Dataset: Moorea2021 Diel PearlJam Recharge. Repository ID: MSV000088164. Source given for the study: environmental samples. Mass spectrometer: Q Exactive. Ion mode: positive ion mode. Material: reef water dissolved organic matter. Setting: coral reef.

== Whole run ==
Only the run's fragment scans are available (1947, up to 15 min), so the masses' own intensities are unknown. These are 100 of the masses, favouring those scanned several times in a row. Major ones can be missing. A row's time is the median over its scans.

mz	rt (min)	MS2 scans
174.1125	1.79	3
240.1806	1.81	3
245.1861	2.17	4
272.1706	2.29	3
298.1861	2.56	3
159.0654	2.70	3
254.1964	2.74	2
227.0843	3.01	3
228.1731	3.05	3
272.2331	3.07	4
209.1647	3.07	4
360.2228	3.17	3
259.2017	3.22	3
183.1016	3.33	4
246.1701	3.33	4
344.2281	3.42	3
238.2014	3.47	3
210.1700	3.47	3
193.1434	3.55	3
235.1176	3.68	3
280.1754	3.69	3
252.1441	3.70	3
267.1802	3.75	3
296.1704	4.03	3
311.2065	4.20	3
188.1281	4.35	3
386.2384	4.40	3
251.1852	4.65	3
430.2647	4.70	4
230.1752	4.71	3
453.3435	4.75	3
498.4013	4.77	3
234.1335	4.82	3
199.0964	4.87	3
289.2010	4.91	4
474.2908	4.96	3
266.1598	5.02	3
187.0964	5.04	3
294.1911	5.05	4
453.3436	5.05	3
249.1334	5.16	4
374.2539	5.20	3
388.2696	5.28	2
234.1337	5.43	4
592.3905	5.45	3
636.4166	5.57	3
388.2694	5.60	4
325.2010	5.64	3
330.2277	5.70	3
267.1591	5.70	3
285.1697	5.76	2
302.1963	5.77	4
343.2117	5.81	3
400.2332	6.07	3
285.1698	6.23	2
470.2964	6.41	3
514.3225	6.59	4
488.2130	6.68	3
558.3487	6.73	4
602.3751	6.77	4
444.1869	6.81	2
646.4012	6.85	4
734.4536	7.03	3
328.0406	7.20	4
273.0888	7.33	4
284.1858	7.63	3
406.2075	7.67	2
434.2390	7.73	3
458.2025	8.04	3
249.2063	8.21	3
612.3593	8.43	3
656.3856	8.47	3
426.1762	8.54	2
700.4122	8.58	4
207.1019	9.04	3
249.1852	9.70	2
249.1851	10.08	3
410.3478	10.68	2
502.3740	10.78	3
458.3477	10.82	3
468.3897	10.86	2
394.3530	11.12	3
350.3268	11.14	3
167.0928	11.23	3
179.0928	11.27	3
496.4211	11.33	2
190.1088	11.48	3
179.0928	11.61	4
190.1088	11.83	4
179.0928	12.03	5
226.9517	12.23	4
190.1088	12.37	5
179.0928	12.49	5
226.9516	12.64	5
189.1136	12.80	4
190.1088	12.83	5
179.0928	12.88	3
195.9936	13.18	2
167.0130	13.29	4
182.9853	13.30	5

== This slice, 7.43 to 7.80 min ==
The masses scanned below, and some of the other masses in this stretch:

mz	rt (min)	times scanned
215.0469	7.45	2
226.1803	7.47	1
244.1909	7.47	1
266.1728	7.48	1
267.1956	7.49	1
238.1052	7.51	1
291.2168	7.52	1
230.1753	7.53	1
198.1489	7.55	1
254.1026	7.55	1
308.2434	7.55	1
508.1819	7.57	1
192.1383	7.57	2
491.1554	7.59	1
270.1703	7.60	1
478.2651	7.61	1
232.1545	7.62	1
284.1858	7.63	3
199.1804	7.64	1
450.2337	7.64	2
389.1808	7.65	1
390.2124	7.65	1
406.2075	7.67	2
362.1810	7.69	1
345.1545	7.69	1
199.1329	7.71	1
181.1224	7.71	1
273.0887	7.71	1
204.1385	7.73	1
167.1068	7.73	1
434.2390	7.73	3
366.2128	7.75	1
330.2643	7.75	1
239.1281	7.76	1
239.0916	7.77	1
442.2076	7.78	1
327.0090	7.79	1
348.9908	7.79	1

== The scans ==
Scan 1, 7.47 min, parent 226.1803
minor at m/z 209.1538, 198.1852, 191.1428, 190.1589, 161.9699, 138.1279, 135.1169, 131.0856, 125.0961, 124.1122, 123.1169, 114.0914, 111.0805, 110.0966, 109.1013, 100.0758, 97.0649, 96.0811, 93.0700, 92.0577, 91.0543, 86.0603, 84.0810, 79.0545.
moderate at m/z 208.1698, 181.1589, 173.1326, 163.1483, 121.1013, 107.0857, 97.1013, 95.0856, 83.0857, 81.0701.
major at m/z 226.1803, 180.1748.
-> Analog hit: Brassylic acid | O=C(O)CCCCCCCCCCCC(=O)O | [M+H-H2O]+ | delta -0.9840 | +HN -O. That gives C13H24NO2+. Probably O replaced by NH (such as acid to amide); the site is not known. The scaffold is a hypothesis.
Peaks: 79.0545 = C6H7+; 81.0701 = C6H9+; 83.0857 = C6H11+; 84.0810 = C5H10N+; 91.0543 = C7H7+; 93.0700 = C7H9+; 95.0856 = C7H11+; 96.0811 = C6H10N+; 97.0649 = C6H9O+; 97.1013 = C7H13+; 100.0758 = C5H10NO+; 107.0857 = C8H11+; 109.1013 = C8H13+; 110.0966 = C7H12N+; 111.0805 = C7H11O+; 114.0914 = C6H12NO+; 121.1013 = C9H13+; 123.1169 = C9H15+; 124.1122 = C8H14N+; 125.0961 = C8H13O+; 131.0856 = C10H11+; 135.1169 = C10H15+; 138.1279 = C9H16N+; 163.1483 = C12H19+; 173.1326 = C13H17+; 180.1748 = C12H22N+; 181.1589 = C12H21O+; 190.1589 = C13H20N+; 191.1428 = C13H19O+; 208.1698 = C13H22NO+; 209.1538 = C13H21O2+; 226.1803 = C13H24NO2+ (precursor)

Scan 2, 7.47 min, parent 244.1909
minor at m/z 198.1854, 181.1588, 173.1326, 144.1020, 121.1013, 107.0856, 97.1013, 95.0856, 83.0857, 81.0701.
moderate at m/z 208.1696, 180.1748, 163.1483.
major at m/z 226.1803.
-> Ion C13H26NO3+, likely [M+H]+ of C13H25NO3; structure open. (p = 0.99).
Possible structures for C13H25NO3 [M+H]+ (probability): 21% 13-amino-13-oxotridecanoic acid, NC(=O)CCCCCCCCCCCC(=O)O (in silico); 79% none of these
Peaks: 81.0701 = C6H9+; 83.0857 = C6H11+; 95.0856 = C7H11+; 97.1013 = C7H13+; 107.0856 = C8H11+; 121.1013 = C9H13+; 163.1483 = C12H19+; 173.1326 = C13H17+; 180.1748 = C12H22N+; 181.1588 = C12H21O+; 198.1854 = C12H24NO+; 208.1696 = C13H22NO+; 226.1803 = C13H24NO2+

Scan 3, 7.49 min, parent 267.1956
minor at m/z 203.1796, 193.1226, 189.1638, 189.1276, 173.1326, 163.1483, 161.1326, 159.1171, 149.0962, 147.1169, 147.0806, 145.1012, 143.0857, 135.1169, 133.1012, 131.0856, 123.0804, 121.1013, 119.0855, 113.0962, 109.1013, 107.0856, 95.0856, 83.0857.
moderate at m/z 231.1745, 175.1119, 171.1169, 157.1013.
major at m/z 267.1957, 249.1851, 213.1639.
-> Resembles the [M+H-H2O]+ spectrum of aphidicolin (CC1(CO)C(O)CCC2(C)C1CCC1CC3CC12CCC3(O)CO, m/z 321.2424); the precursor differs by -C4H6. Ion formula C16H27O3+. Treat the relationship as a lead only.
Peaks: 95.0856 = C7H11+; 107.0856 = C8H11+; 109.1013 = C8H13+; 119.0855 = C9H11+; 121.1013 = C9H13+; 131.0856 = C10H11+; 133.1012 = C10H13+; 135.1169 = C10H15+; 143.0857 = C11H11+; 145.1012 = C11H13+; 147.1169 = C11H15+; 149.0962 = C10H13O+; 161.1326 = C12H17+; 171.1169 = C13H15+; 173.1326 = C13H17+; 189.1276 = C13H17O+; 203.1796 = C15H23+; 213.1639 = C16H21+; 231.1745 = C16H23O+; 249.1851 = C16H25O2+; 267.1957 = C16H27O3+ (precursor)

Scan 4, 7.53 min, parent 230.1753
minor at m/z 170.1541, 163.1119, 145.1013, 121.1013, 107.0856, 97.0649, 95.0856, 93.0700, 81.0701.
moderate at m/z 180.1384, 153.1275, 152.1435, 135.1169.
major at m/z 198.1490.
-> Ion C12H24NO3+, likely [M+H]+ of C12H23NO3; structure open. (p = 1.00).
Peaks: 81.0701 = C6H9+; 93.0700 = C7H9+; 95.0856 = C7H11+; 97.0649 = C6H9O+; 107.0856 = C8H11+; 135.1169 = C10H15+; 152.1435 = C10H18N+; 153.1275 = C10H17O+; 163.1119 = C11H15O+; 170.1541 = C10H20NO+; 180.1384 = C11H18NO+; 198.1490 = C11H20NO2+

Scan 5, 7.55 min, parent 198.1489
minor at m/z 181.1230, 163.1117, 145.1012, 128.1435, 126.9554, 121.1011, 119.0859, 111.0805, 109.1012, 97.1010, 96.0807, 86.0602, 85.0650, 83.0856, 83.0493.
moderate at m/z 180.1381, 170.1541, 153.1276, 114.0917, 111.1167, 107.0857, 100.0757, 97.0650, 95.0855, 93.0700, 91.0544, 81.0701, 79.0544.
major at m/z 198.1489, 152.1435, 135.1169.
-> Ion formula C11H20NO2+; adduct and structure open. (p = 1.00).
Peaks: 79.0544 = C6H7+; 81.0701 = C6H9+; 83.0856 = C6H11+; 85.0650 = C5H9O+; 86.0602 = C4H8NO+; 91.0544 = C7H7+; 93.0700 = C7H9+; 95.0855 = C7H11+; 96.0807 = C6H10N+; 97.0650 = C6H9O+; 100.0757 = C5H10NO+; 107.0857 = C8H11+; 109.1012 = C8H13+; 111.0805 = C7H11O+; 111.1167 = C8H15+; 114.0917 = C6H12NO+; 121.1011 = C9H13+; 135.1169 = C10H15+; 145.1012 = C11H13+; 152.1435 = C10H18N+; 153.1276 = C10H17O+; 163.1117 = C11H15O+; 170.1541 = C10H20NO+; 180.1381 = C11H18NO+; 181.1230 = C11H17O2+; 198.1489 = C11H20NO2+ (precursor)

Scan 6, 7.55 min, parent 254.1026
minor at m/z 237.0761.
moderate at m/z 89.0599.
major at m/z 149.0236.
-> Ion formula C12H16NO5+; adduct and structure open. (p = 0.99).
Peaks: 89.0599 = C4H9O2+; 149.0236 = C8H5O3+; 237.0761 = C12H13O5+

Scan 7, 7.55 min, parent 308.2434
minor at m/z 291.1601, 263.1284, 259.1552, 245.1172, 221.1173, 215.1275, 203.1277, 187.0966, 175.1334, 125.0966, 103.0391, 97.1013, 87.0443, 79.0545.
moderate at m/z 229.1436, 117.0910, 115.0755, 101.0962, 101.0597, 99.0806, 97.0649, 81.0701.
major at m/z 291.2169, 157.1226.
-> Ion C15H34NO5+, likely [M+NH4]+ of C15H30O5; structure open. (p = 0.89).
Peaks: 81.0701 = C6H9+; 87.0443 = C4H7O2+; 97.0649 = C6H9O+; 99.0806 = C6H11O+; 101.0597 = C5H9O2+; 101.0962 = C6H13O+; 103.0391 = C4H7O3+; 115.0755 = C6H11O2+; 117.0910 = C6H13O2+; 125.0966 = C8H13O+; 157.1226 = C9H17O2+; 175.1334 = C9H19O3+; 291.2169 = C15H31O5+

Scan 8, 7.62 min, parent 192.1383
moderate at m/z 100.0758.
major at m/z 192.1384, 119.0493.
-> C12H17NO, seen as [M+H]+; assigned to DEET, CCN(CC)C(=O)c1cccc(C)c1. (p = 0.94). Likely class: Benzene and substituted derivatives.
Possible structures for C12H17NO [M+H]+ (probability): 94% DEET, CCN(CC)C(=O)c1cccc(C)c1; 6% none of these
Peaks: 100.0758 = C5H10NO+ (*C(=O)N(CC)CC); 119.0493 = C8H7O+ (*C(=O)c1cccc(C)c1); 192.1384 = C12H18NO+ (precursor)

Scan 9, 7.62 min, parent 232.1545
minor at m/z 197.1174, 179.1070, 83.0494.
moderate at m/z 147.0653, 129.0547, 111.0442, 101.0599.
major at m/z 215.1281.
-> Ion formula C11H22NO4+; adduct and structure open. (p = 1.00).
Peaks: 83.0494 = C5H7O+; 101.0599 = C5H9O2+; 111.0442 = C6H7O2+; 129.0547 = C6H9O3+; 147.0653 = C6H11O4+; 197.1174 = C11H17O3+; 215.1281 = C11H19O4+

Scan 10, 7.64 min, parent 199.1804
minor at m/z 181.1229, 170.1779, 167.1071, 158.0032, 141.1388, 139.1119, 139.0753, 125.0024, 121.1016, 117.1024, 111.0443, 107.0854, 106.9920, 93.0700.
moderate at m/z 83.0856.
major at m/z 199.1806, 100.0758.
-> Ion C11H23N2O+, likely [M+H]+ of C11H22N2O; structure open. (p = 0.95).
Peaks: 83.0856 = C6H11+; 100.0758 = C5H10NO+; 107.0854 = C8H11+; 117.1024 = C5H13N2O+; 121.1016 = C9H13+; 139.1119 = C9H15O+; 141.1388 = C8H17N2+; 199.1806 = C11H23N2O+ (precursor)

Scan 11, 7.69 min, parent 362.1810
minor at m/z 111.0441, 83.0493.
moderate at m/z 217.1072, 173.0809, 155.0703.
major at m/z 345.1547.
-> Tentatively 1,4,11,14-tetraoxacycloicosane-5,10,15,20-tetrone, O=C1CCCCC(=O)OCCOC(=O)CCCCC(=O)OCCO1 (C16H24O8, [M+NH4]+). (p = 0.54). Likely class: Carboxylic acids and derivatives.
Possible structures for C16H24O8 [M+NH4]+ (probability): 54% 1,4,11,14-tetraoxacycloicosane-5,10,15,20-tetrone, O=C1CCCCC(=O)OCCOC(=O)CCCCC(=O)OCCO1; 3% 1,6,11,16-tetraoxacycloicosane-2,5,12,15-tetrone, O=C1CCC(=O)OCCCCOC(=O)CCC(=O)OCCCCO1; 43% none of these
Peaks: 111.0441 = C6H7O2+; 155.0703 = C8H11O3+; 173.0809 = C8H13O4+; 217.1072 = C10H17O5+; 345.1547 = C16H25O8+

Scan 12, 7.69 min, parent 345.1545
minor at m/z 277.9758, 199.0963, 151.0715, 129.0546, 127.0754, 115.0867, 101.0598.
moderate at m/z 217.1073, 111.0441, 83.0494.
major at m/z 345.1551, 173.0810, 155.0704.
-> Elutes with scan 11, and the two masses fit one molecule, C16H24O8, as [M+NH4]+ there and [M+H]+ here. The ion is then C16H25O8+.
Peaks: 83.0494 = C5H7O+; 101.0598 = C5H9O2+; 111.0441 = C6H7O2+; 127.0754 = C7H11O2+; 129.0546 = C6H9O3+; 155.0704 = C8H11O3+; 173.0810 = C8H13O4+; 217.1073 = C10H17O5+; 345.1551 = C16H25O8+ (precursor)

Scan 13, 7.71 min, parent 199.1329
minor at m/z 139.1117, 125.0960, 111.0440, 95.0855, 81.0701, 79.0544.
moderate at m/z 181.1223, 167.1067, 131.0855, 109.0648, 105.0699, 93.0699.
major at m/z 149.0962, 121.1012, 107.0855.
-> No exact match. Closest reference: Methyl jasmonate, CCC=CCC1C(=O)CCC1CC(=O)OC ([M+H]+ 225.1485), shifted by -26.0157 (-C2H2). Ion C11H19O3+, neutral C11H18O3. The formula is firmer than the structure.
Peaks: 79.0544 = C6H7+; 81.0701 = C6H9+; 93.0699 = C7H9+; 95.0855 = C7H11+; 105.0699 = C8H9+; 107.0855 = C8H11+; 109.0648 = C7H9O+; 111.0440 = C6H7O2+; 121.1012 = C9H13+; 125.0960 = C8H13O+; 131.0855 = C10H11+; 139.1117 = C9H15O+; 149.0962 = C10H13O+; 167.1067 = C10H15O2+; 181.1223 = C11H17O2+

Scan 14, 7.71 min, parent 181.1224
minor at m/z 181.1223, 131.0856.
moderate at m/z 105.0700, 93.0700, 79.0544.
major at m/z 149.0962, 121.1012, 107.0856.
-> Elutes with scan 13, and the two masses fit one molecule, C11H18O3, as [M+H]+ there and [M+H-H2O]+ here. So this ion is probably C11H17O2+.
Peaks: 79.0544 = C6H7+; 93.0700 = C7H9+; 105.0700 = C8H9+; 107.0856 = C8H11+; 121.1012 = C9H13+; 131.0856 = C10H11+; 149.0962 = C10H13O+; 181.1223 = C11H17O2+ (precursor)

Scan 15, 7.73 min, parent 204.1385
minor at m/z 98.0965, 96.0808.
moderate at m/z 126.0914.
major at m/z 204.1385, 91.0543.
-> Ion C13H18NO+, likely [M+H]+ of C13H17NO; structure open. (p = 0.96).
Peaks: 91.0543 = C7H7+; 96.0808 = C6H10N+; 98.0965 = C6H12N+; 126.0914 = C7H12NO+; 204.1385 = C13H18NO+ (precursor)

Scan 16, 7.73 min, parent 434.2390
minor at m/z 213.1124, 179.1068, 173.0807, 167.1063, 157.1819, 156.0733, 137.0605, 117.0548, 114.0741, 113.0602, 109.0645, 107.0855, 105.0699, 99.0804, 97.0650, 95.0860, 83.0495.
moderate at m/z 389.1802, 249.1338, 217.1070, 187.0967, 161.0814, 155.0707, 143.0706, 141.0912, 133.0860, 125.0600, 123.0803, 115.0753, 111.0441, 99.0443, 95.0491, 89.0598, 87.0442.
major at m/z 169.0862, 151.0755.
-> Ion C20H36NO9+, likely [M+NH4]+ of C20H32O9; structure open. (p = 0.95).
Peaks: 83.0495 = C5H7O+; 87.0442 = C4H7O2+; 89.0598 = C4H9O2+; 95.0491 = C6H7O+; 95.0860 = C7H11+; 97.0650 = C6H9O+; 99.0443 = C5H7O2+; 99.0804 = C6H11O+; 105.0699 = C8H9+; 107.0855 = C8H11+; 109.0645 = C7H9O+; 111.0441 = C6H7O2+; 113.0602 = C6H9O2+; 115.0753 = C6H11O2+; 117.0548 = C5H9O3+; 123.0803 = C8H11O+; 125.0600 = C7H9O2+; 133.0860 = C6H13O3+; 137.0605 = C8H9O2+; 141.0912 = C8H13O2+; 143.0706 = C7H11O3+; 151.0755 = C9H11O2+; 155.0707 = C8H11O3+; 161.0814 = C7H13O4+; 167.1063 = C10H15O2+; 169.0862 = C9H13O3+; 173.0807 = C8H13O4+; 179.1068 = C11H15O2+; 187.0967 = C9H15O4+; 213.1124 = C11H17O4+; 217.1070 = C10H17O5+; 249.1338 = C11H21O6+; 389.1802 = C18H29O9+

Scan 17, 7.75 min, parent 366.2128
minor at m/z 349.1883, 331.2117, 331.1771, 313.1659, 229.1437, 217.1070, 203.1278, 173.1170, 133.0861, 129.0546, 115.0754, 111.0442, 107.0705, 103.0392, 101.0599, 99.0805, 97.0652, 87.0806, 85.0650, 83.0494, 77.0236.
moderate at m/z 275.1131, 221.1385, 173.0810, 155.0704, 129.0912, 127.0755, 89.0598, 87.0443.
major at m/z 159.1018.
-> Ion C16H32NO8+, likely [M+NH4]+ of C16H28O8; structure open. (p = 0.99). Likely class: Carboxylic acids and derivatives.
Peaks: 77.0236 = C2H5O3+; 83.0494 = C5H7O+; 85.0650 = C5H9O+; 87.0443 = C4H7O2+; 87.0806 = C5H11O+; 89.0598 = C4H9O2+; 97.0652 = C6H9O+; 99.0805 = C6H11O+; 101.0599 = C5H9O2+; 103.0392 = C4H7O3+; 107.0705 = C4H11O3+; 111.0442 = C6H7O2+; 115.0754 = C6H11O2+; 127.0755 = C7H11O2+; 129.0546 = C6H9O3+; 129.0912 = C7H13O2+; 133.0861 = C6H13O3+; 155.0704 = C8H11O3+; 159.1018 = C8H15O3+; 173.0810 = C8H13O4+; 173.1170 = C9H17O3+; 203.1278 = C10H19O4+; 221.1385 = C10H21O5+; 229.1437 = C12H21O4+; 313.1659 = C16H25O6+

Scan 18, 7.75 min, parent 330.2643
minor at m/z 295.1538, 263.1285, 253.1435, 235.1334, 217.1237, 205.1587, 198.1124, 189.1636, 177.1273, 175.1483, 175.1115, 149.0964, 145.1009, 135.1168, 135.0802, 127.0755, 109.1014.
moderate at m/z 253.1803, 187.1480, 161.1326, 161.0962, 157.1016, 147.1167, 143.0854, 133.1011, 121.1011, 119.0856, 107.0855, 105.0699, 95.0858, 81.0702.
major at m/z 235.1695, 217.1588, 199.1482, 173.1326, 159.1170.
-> Ion C18H36NO4+, likely [M+NH4]+ of C18H32O4; structure open. (p = 0.89).
Peaks: 81.0702 = C6H9+; 95.0858 = C7H11+; 105.0699 = C8H9+; 107.0855 = C8H11+; 109.1014 = C8H13+; 119.0856 = C9H11+; 121.1011 = C9H13+; 127.0755 = C7H11O2+; 133.1011 = C10H13+; 135.0802 = C9H11O+; 135.1168 = C10H15+; 143.0854 = C11H11+; 145.1009 = C11H13+; 147.1167 = C11H15+; 149.0964 = C10H13O+; 157.1016 = C12H13+; 159.1170 = C12H15+; 161.0962 = C11H13O+; 161.1326 = C12H17+; 173.1326 = C13H17+; 175.1115 = C12H15O+; 175.1483 = C13H19+; 177.1273 = C12H17O+; 199.1482 = C15H19+; 217.1588 = C15H21O+; 235.1695 = C15H23O2+; 253.1803 = C15H25O3+

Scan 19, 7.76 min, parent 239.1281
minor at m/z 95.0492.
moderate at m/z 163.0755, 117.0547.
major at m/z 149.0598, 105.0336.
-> Ion C13H19O4+, likely [M+H]+ of C13H18O4; structure open. (p = 0.96).
Peaks: 105.0336 = C7H5O+; 117.0547 = C5H9O3+; 149.0598 = C9H9O2+; 163.0755 = C10H11O2+

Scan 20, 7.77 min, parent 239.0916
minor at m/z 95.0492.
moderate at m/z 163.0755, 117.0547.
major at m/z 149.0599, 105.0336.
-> Ion C12H15O5+, likely [M+H]+ of C12H14O5; structure open. (p = 0.99). Likely class: Benzene and substituted derivatives.
Peaks: 105.0336 = C7H5O+; 117.0547 = C5H9O3+; 149.0599 = C9H9O2+; 163.0755 = C10H11O2+

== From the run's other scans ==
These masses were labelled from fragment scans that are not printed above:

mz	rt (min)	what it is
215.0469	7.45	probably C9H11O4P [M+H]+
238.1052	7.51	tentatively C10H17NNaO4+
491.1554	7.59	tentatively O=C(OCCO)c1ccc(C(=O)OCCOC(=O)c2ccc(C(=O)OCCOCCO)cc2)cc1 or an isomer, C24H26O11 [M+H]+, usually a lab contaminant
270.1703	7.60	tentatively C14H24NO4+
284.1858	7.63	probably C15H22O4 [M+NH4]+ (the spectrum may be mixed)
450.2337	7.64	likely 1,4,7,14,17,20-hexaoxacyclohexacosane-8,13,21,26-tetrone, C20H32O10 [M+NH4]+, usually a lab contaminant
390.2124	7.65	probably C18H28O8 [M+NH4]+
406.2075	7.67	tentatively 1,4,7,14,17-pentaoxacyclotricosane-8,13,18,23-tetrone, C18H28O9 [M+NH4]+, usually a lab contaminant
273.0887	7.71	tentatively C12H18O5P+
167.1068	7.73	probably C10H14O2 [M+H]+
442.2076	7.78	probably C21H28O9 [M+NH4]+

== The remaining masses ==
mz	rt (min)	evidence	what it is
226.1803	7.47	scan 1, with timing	probably [M+H-H2O]+ of the molecule that gives 244.1909 (C13H25NO3)
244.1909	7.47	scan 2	probably C13H25NO3 [M+H]+
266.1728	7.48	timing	probably [M+Na]+ of the molecule that gives 244.1909 (C13H25NO3)
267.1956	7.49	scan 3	C16H27O3+
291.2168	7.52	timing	probably [M+H]+ of the molecule that gives 308.2434 (C15H30O5)
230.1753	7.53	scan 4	probably C12H23NO3 [M+H]+
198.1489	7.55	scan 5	C11H20NO2+
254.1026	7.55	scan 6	C12H16NO5+
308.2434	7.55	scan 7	probably C15H30O5 [M+NH4]+
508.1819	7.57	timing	probably [M+NH4]+ of the molecule that gives 491.1554 (C24H26O11), usually a lab contaminant
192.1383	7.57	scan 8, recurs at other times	DEET, C12H17NO [M+H]+ (perhaps background, or a peak's tail)
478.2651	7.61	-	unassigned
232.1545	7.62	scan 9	C11H22NO4+
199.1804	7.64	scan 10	probably C11H22N2O [M+H]+
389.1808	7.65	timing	probably [M+H]+ of the molecule that gives 406.2075 (C18H28O9), usually a lab contaminant
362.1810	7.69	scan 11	tentatively 1,4,11,14-tetraoxacycloicosane-5,10,15,20-tetrone, C16H24O8 [M+NH4]+, usually a lab contaminant
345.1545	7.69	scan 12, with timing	probably [M+H]+ of the molecule that gives 362.1810 (C16H24O8), usually a lab contaminant
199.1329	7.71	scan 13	probably C11H18O3 [M+H]+
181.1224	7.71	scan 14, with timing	probably [M+H-H2O]+ of the molecule that gives 199.1329 (C11H18O3)
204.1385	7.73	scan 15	probably C13H17NO [M+H]+
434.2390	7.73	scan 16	probably C20H32O9 [M+NH4]+
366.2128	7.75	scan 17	probably C16H28O8 [M+NH4]+
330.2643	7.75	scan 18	probably C18H32O4 [M+NH4]+
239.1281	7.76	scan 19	probably C13H18O4 [M+H]+
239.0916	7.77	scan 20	probably C12H14O5 [M+H]+
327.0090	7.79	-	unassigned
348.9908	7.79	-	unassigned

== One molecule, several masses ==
- At 7.47 min, 3 masses probably come from one molecule, C13H25NO3: 244.1909 [M+H]+, 266.1728 [M+Na]+ and 226.1803 [M+H-H2O]+.
- At 7.55 min, 2 masses probably come from one molecule, C15H30O5: 308.2434 [M+NH4]+ and 291.2168 [M+H]+.
- At 7.59 min, 2 masses probably come from one molecule, tentatively O=C(OCCO)c1ccc(C(=O)OCCOC(=O)c2ccc(C(=O)OCCOCCO)cc2)cc1 or an isomer (C24H26O11), usually a lab contaminant: 491.1554 [M+H]+ and 508.1819 [M+NH4]+.
- At 7.67 min, 2 masses probably come from one molecule, tentatively 1,4,7,14,17-pentaoxacyclotricosane-8,13,18,23-tetrone (C18H28O9), usually a lab contaminant: 406.2075 [M+NH4]+ and 389.1808 [M+H]+.
- At 7.69 min, 2 masses probably come from one molecule, tentatively 1,4,11,14-tetraoxacycloicosane-5,10,15,20-tetrone (C16H24O8), usually a lab contaminant: 362.1810 [M+NH4]+ and 345.1545 [M+H]+.
- At 7.71 min, 2 masses probably come from one molecule, C11H18O3: 199.1329 [M+H]+ and 181.1224 [M+H-H2O]+.